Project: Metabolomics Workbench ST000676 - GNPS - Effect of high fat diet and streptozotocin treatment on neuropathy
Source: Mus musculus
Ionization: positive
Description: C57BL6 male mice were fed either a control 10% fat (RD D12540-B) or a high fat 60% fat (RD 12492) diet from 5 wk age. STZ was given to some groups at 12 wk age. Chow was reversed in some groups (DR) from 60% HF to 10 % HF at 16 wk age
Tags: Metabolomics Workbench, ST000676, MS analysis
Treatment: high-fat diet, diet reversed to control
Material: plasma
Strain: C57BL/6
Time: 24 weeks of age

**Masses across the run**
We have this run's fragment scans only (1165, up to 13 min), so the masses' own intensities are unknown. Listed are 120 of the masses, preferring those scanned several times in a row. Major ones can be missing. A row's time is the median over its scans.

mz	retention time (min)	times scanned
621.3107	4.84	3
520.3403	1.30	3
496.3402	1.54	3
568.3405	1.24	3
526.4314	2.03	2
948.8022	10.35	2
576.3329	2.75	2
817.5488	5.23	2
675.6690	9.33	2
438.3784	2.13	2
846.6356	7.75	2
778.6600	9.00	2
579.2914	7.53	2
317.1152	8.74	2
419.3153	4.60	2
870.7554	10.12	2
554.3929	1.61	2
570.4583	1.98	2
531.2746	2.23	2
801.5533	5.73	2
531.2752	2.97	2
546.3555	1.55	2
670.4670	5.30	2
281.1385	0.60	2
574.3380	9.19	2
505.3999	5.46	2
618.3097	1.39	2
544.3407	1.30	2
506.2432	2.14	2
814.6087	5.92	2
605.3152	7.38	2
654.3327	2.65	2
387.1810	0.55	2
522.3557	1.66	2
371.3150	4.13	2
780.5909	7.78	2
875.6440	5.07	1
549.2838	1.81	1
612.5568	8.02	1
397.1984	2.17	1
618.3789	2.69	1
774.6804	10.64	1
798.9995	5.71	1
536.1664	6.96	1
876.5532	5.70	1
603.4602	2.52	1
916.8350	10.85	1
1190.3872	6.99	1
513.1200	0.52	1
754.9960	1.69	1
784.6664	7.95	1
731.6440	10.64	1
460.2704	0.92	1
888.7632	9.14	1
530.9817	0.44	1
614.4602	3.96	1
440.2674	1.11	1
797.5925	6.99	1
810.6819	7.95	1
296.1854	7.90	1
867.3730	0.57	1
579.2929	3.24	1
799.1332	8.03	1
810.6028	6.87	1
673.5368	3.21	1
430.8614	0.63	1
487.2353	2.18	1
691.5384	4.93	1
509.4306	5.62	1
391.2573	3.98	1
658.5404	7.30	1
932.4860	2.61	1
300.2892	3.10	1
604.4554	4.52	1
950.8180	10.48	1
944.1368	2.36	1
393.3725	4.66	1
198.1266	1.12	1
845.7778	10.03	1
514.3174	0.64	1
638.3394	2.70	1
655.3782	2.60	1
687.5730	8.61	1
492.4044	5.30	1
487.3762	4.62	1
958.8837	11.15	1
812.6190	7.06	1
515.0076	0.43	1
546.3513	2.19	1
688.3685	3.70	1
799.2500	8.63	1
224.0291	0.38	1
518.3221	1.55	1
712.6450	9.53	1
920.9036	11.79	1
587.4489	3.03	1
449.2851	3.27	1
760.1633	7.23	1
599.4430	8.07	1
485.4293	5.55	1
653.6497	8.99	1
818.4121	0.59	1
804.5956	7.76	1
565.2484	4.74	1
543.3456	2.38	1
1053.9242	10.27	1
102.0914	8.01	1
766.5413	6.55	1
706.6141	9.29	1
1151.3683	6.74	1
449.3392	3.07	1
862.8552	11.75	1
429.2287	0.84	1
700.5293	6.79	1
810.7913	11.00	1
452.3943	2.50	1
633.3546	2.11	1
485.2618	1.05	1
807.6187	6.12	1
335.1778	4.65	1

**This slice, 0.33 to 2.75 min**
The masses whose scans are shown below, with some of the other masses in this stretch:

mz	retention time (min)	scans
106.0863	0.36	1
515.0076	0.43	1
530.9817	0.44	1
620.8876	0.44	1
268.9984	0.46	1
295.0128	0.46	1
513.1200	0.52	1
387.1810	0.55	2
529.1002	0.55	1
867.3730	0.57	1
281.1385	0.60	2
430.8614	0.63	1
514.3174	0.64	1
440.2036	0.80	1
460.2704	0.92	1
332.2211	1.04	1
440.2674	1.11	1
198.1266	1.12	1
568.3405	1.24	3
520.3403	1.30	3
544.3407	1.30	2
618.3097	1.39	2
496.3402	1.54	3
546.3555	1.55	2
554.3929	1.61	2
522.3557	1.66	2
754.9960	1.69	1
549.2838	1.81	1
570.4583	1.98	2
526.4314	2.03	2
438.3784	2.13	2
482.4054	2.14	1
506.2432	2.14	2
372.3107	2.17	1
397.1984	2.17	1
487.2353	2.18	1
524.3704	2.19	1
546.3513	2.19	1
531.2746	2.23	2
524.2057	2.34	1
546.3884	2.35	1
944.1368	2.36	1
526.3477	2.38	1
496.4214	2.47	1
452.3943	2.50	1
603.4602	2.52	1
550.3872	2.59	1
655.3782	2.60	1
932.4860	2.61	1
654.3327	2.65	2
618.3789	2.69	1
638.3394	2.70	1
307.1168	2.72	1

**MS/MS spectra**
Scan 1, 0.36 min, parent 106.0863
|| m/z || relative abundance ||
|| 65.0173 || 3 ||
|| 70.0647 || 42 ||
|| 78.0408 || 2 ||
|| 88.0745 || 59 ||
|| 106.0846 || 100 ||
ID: Neutral losses: H2O to 88.0745, 2 H2O to 70.0647.

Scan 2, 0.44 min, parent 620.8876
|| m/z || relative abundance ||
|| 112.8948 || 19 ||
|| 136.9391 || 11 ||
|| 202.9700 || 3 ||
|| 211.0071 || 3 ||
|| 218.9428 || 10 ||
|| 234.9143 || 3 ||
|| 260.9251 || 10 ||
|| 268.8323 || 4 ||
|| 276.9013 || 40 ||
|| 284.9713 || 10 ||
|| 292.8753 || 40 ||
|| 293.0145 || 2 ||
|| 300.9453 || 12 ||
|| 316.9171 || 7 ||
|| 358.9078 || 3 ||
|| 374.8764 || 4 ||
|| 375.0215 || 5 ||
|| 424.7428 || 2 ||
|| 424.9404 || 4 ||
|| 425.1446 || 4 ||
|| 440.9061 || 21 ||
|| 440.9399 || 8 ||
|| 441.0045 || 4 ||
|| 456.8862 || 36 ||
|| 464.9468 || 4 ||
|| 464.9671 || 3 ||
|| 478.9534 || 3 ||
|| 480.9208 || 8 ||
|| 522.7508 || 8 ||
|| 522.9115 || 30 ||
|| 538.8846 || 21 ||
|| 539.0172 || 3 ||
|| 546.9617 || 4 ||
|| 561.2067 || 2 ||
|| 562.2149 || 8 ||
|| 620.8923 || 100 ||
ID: Likely inorganic or metal-containing ion. Confidence 0.80.

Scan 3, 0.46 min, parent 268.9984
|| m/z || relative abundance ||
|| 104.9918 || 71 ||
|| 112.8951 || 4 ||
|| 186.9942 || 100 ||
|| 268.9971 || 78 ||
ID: Likely salt cluster ion: C6H9O6Na4+. Confidence 0.97.

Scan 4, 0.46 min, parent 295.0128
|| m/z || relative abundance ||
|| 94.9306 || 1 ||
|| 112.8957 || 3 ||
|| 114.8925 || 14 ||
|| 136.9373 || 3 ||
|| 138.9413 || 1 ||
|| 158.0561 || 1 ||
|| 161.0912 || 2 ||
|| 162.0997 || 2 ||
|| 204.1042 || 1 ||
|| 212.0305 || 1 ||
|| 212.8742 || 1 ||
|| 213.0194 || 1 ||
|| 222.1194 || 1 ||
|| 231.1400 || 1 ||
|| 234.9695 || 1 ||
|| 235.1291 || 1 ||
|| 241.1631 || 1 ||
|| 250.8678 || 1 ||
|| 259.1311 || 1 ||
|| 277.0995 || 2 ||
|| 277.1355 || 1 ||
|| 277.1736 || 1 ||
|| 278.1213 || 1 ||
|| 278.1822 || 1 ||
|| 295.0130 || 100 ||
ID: Likely inorganic or metal-containing ion. A better scan would help confirm this. Confidence 0.75.

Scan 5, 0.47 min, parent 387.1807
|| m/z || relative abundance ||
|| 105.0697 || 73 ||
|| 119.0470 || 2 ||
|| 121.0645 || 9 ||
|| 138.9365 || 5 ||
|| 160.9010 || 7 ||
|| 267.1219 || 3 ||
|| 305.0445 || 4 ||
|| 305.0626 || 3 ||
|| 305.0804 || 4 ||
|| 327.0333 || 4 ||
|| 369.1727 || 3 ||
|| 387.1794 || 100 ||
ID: Tentatively Cc1ccc(C2OC3COC(c4ccc(C)cc4)OC3C(C(O)CO)O2)cc1 (C22H26O6, [M+H]+). A better scan would help confirm this. Confidence 0.56.
Structure candidates for C22H26O6 [M+H]+, most likely first:
  Cc1ccc(C2OC3COC(c4ccc(C)cc4)OC3C(C(O)CO)O2)cc1: 0.56
  Cc1ccc(COC2OC3COC(c4ccc(C)cc4)OC3C(O)C2O)cc1: 0.04
  none of these: 0.40
Fragment ions:
  387.1794 C22H27O6+ (precursor)
  267.1219 C14H19O5+
  121.0645 C8H9O+
  105.0697 C8H9+

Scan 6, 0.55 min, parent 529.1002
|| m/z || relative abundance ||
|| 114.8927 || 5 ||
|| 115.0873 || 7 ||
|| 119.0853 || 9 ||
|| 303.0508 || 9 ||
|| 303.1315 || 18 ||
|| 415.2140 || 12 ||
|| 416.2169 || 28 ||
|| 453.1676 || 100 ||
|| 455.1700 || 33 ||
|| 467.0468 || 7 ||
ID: By mass alone: 119.0853 C9H11+, 115.0873 C5H11N2O+.

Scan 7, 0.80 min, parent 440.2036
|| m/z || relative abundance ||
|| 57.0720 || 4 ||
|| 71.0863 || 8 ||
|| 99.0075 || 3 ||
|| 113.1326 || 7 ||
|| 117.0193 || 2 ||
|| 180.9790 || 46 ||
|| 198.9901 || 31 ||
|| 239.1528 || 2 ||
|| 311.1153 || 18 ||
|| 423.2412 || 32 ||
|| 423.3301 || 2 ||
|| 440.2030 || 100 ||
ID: By mass alone: 113.1326 C8H17+, 99.0075 C4H3O3+, 71.0863 C5H11+.

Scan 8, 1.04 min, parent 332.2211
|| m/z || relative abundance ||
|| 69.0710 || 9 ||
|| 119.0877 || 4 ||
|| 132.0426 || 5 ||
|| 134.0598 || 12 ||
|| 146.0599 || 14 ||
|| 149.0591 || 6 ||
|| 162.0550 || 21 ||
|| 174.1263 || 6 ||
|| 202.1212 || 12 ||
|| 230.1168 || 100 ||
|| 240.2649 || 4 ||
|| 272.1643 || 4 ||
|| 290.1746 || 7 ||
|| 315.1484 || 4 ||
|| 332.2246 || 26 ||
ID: Best ion formula, uncertain: C20H30NO3+. This spectrum alone may not be enough to confirm it. Confidence 0.57.
Fragment ions:
  332.2246 C20H30NO3+ (precursor)
  290.1746 C17H24NO3+ (loss of C3H6)
  272.1643 C17H22NO2+ (loss of C3H8O)
  230.1168 C14H16NO2+
  202.1212 C13H16NO+
  162.0550 C9H8NO2+
  149.0591 C9H9O2+
  146.0599 C9H8NO+
  134.0598 C8H8NO+

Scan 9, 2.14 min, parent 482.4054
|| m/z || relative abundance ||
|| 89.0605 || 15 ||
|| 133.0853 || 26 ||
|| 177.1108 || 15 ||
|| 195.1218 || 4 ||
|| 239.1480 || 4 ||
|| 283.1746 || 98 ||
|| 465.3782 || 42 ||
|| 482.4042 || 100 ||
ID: Ion C25H56NO7+, likely [M+NH4]+ of C25H52O7; structure open. Confidence 0.94. Class: Organooxygen compounds.
Structure candidates for C25H52O7 [M+NH4]+, most likely first:
  CCCCCCCCCCCCCOCCOCCOCCOCCOCCOCCO: 0.22
  CCCCCCCCCCCC(C)OCCOCCOCCOCCOCCOCCO (in silico): 0.10
  none of these: 0.68
Fragment ions:
  482.4042 C25H56NO7+ (precursor)
  465.3782 C25H53O7+ (loss of NH3)
  283.1746 C12H27O7+
  239.1480 C10H23O6+
  195.1218 C8H19O5+

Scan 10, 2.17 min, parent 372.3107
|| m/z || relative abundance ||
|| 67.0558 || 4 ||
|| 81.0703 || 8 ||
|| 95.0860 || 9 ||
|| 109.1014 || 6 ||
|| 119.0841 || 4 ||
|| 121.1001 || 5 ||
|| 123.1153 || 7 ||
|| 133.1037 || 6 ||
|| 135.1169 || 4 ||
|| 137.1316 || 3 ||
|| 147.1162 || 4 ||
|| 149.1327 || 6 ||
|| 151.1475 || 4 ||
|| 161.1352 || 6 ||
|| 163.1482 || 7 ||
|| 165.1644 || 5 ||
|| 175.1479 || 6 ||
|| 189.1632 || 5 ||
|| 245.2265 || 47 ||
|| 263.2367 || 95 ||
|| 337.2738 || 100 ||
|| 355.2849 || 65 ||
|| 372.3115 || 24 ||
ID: The ion is C21H42NO4+. Confidence 1.00. Class: Fatty Acyls.
Fragment ions:
  372.3115 C21H42NO4+ (precursor)
  355.2849 C21H39O4+ (loss of NH3)
  337.2738 C21H37O3+ (loss of H2O + NH3)
  263.2367 C18H31O+
  245.2265 C18H29+
  189.1632 C14H21+
  175.1479 C13H19+
  165.1644 C12H21+
  163.1482 C12H19+
  149.1327 C11H17+
  135.1169 C10H15+
  121.1001 C9H13+
  109.1014 C8H13+
  95.0860 C7H11+
  81.0703 C6H9+

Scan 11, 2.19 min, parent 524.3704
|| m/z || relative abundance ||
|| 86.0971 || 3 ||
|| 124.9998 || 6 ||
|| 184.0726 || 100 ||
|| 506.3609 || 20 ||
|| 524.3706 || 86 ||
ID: C26H54NO7P, seen as [M+H]+: LPC 18:0.
Fragment ions:
  524.3706 C26H55NO7P+ (precursor)
  506.3609 C26H53NO6P+ (loss of H2O)
  184.0726 C5H15NO4P+
  86.0971 C5H12N+

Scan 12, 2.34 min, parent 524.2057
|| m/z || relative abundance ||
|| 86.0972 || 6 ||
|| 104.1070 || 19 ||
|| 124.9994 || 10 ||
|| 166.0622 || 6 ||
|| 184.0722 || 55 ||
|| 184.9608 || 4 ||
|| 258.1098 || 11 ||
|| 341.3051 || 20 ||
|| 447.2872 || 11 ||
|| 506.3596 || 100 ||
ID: By mass alone: 104.1070 C5H14NO+, 86.0972 C5H12N+. Often a marker: 104.1070 (choline); isomers are possible.

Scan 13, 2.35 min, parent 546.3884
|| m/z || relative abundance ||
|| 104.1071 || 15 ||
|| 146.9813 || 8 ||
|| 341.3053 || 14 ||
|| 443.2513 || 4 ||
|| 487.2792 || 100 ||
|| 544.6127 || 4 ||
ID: Best ion formula, uncertain: C27H58NNaO6P+. A better scan would help confirm this.

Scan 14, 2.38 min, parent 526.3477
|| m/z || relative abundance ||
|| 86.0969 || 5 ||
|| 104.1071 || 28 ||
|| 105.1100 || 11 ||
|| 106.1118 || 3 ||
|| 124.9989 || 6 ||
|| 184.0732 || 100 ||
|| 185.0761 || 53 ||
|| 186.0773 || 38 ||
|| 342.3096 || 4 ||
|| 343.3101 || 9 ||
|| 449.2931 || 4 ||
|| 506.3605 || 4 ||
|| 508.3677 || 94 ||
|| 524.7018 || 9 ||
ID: Ion C25H53NO8P+, likely [M+H]+ of C25H52NO8P; structure open.

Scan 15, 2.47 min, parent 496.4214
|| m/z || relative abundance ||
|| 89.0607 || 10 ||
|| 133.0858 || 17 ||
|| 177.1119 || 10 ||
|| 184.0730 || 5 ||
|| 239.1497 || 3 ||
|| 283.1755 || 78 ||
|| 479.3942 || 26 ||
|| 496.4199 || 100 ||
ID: Ion C26H58NO7+, likely [M+NH4]+ of C26H54O7; structure open. Confidence 0.99.
Fragment ions:
  496.4199 C26H58NO7+ (precursor)
  479.3942 C26H55O7+ (loss of NH3)
  283.1755 C12H27O7+

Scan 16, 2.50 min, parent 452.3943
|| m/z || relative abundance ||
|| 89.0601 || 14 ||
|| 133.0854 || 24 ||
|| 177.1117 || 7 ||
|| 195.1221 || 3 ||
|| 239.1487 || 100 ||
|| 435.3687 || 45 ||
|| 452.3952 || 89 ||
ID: Ion C24H54NO6+, likely [M+NH4]+ of C24H50O6; structure open. Confidence 0.98. Class: Organooxygen compounds.
Structure candidates for C24H50O6 [M+NH4]+, most likely first:
  CCCCCCCCCCCCCCOCCOCCOCCOCCOCCO: 0.43
  CCCCCCCCCCCCC(C)OCCOCCOCCOCCOCCO (in silico): 0.05
  none of these: 0.52
Fragment ions:
  452.3952 C24H54NO6+ (precursor)
  435.3687 C24H51O6+ (loss of NH3)
  239.1487 C10H23O6+

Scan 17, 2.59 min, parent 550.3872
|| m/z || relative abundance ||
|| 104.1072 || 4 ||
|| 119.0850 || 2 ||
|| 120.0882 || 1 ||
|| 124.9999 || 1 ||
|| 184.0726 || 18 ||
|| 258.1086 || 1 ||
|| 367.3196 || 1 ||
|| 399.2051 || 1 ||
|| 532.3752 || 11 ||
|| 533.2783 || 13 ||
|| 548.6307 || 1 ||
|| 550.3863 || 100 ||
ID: Fragments are those of a lysophosphatidylcholine. Mass fits LPC 20:1, C28H56NO7P, as [M+H]+. The chain is known only by its carbons and double bonds.
Fragment ions:
  550.3863 C28H57NO7P+ (precursor)
  532.3752 C28H55NO6P+ (loss of H2O)
  367.3196 C23H43O3+
  184.0726 C5H15NO4P+
  124.9999 C2H6O4P+
  119.0850 C9H11+
  104.1072 C5H14NO+

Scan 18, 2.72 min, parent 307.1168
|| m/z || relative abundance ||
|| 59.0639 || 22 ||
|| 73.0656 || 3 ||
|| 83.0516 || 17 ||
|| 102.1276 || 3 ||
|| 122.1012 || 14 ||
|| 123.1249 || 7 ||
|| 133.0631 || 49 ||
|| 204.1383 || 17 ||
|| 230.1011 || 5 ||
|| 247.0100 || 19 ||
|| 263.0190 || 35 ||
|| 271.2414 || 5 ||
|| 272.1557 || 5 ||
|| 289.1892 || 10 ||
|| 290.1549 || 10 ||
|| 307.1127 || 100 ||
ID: By mass alone: 102.1276 C6H16N+, 73.0656 C4H9O+.

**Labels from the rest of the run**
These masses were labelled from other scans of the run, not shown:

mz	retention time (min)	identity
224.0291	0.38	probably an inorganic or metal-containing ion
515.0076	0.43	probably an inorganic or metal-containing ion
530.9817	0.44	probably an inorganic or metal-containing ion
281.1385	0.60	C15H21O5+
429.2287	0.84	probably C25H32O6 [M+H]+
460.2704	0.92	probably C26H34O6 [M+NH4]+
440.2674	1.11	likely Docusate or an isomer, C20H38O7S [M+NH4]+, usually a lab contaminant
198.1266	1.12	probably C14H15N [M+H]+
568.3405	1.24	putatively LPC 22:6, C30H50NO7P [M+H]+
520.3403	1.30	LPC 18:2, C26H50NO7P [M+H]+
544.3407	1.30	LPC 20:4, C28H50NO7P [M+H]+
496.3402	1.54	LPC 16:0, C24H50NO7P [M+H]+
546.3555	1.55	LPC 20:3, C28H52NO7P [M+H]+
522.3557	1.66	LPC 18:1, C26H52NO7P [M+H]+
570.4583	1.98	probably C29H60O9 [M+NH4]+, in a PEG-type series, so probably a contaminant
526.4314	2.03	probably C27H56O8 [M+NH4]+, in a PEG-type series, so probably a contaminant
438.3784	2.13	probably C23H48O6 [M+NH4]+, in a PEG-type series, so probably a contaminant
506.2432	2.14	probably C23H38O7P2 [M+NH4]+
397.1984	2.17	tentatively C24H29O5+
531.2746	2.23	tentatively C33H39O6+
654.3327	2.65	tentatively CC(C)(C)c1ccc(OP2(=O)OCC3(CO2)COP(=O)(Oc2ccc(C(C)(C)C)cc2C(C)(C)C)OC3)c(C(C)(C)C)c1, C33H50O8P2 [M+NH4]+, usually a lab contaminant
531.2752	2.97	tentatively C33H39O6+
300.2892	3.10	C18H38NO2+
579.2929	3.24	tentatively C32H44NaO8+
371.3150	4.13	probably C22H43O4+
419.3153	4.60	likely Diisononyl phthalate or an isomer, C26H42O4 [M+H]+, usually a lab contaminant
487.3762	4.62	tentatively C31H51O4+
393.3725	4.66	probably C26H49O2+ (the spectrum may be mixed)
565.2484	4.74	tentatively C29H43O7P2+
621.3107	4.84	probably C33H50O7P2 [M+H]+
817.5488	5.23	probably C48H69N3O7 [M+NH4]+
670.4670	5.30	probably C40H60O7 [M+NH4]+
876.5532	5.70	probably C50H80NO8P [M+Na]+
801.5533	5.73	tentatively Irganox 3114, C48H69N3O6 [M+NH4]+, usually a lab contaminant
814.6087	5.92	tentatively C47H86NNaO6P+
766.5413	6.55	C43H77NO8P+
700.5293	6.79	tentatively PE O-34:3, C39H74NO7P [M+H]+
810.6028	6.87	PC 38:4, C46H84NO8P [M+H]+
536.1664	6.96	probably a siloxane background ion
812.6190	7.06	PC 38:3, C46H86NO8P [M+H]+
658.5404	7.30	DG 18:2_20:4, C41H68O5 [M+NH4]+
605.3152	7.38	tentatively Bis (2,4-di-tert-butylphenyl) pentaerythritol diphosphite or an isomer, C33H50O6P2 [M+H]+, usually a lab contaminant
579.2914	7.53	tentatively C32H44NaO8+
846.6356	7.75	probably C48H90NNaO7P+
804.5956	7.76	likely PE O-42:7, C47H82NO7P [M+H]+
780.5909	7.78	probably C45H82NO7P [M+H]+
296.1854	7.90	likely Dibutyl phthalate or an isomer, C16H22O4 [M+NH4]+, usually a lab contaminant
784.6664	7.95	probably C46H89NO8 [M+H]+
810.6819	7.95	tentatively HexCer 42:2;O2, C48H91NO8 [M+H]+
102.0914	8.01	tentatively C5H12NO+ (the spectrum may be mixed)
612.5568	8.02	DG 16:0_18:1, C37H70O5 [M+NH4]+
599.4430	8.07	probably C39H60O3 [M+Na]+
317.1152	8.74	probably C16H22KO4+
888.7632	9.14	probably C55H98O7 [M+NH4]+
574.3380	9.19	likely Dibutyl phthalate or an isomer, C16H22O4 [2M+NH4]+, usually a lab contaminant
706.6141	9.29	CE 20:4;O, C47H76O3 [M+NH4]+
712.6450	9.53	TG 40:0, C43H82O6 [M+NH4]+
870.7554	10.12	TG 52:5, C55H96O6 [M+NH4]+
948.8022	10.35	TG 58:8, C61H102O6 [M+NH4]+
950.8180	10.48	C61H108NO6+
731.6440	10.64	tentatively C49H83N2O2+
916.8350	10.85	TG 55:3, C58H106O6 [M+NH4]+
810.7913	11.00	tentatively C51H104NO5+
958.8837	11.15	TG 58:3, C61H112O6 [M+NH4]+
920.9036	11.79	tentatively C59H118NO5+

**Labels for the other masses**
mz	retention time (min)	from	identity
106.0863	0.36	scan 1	unknown
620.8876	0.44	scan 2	probably an inorganic or metal-containing ion
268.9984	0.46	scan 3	probably a salt cluster ion
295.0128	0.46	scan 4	probably an inorganic or metal-containing ion
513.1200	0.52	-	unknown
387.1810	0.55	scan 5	tentatively Cc1ccc(C2OC3COC(c4ccc(C)cc4)OC3C(C(O)CO)O2)cc1, C22H26O6 [M+H]+
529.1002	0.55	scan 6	unknown
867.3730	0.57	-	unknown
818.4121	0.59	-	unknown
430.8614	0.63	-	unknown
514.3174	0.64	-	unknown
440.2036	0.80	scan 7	unknown
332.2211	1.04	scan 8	tentatively C20H30NO3+
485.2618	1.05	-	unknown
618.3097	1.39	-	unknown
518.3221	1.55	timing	probably [M+Na]+ of the molecule that gives 496.3402 (LPC 16:0)
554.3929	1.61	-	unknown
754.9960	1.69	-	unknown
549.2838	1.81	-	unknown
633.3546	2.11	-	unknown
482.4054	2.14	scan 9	probably C25H52O7 [M+NH4]+, in a PEG-type series, so probably a contaminant
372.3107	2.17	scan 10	C21H42NO4+
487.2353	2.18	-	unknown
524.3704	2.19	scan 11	putatively LPC 18:0, C26H54NO7P [M+H]+
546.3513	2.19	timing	probably [M+Na]+ of the molecule that gives 524.3704 (putatively LPC 18:0)
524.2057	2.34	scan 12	unknown
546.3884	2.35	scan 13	tentatively C27H58NNaO6P+
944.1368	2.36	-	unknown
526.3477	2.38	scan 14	probably C25H52NO8P [M+H]+
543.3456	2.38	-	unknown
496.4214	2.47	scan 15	probably C26H54O7 [M+NH4]+, in a PEG-type series, so probably a contaminant
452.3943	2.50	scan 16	probably C24H50O6 [M+NH4]+, in a PEG-type series, so probably a contaminant
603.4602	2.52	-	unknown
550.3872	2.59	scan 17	LPC 20:1, C28H56NO7P [M+H]+
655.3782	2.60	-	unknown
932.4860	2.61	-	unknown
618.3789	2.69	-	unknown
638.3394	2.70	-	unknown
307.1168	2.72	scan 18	unknown
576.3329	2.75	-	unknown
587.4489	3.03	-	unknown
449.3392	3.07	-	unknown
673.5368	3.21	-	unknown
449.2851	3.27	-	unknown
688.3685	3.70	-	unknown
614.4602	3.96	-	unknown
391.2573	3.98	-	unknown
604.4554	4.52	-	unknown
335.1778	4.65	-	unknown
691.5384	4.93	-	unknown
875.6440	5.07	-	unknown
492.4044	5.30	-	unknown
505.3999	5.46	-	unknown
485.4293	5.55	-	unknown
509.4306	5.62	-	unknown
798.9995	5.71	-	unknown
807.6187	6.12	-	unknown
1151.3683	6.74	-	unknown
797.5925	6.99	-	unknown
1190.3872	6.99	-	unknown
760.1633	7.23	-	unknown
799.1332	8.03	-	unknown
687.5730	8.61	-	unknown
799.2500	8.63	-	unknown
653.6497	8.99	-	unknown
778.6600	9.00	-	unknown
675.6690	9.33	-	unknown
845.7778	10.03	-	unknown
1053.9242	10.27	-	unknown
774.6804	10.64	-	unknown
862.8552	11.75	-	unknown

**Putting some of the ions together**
- At 1.54 min, 2 masses probably come from one molecule, LPC 16:0 (C24H50NO7P): 496.3402 [M+H]+ and 518.3221 [M+Na]+.
- At 2.19 min, 2 masses probably come from one molecule, putatively LPC 18:0 (C26H54NO7P): 524.3704 [M+H]+ and 546.3513 [M+Na]+.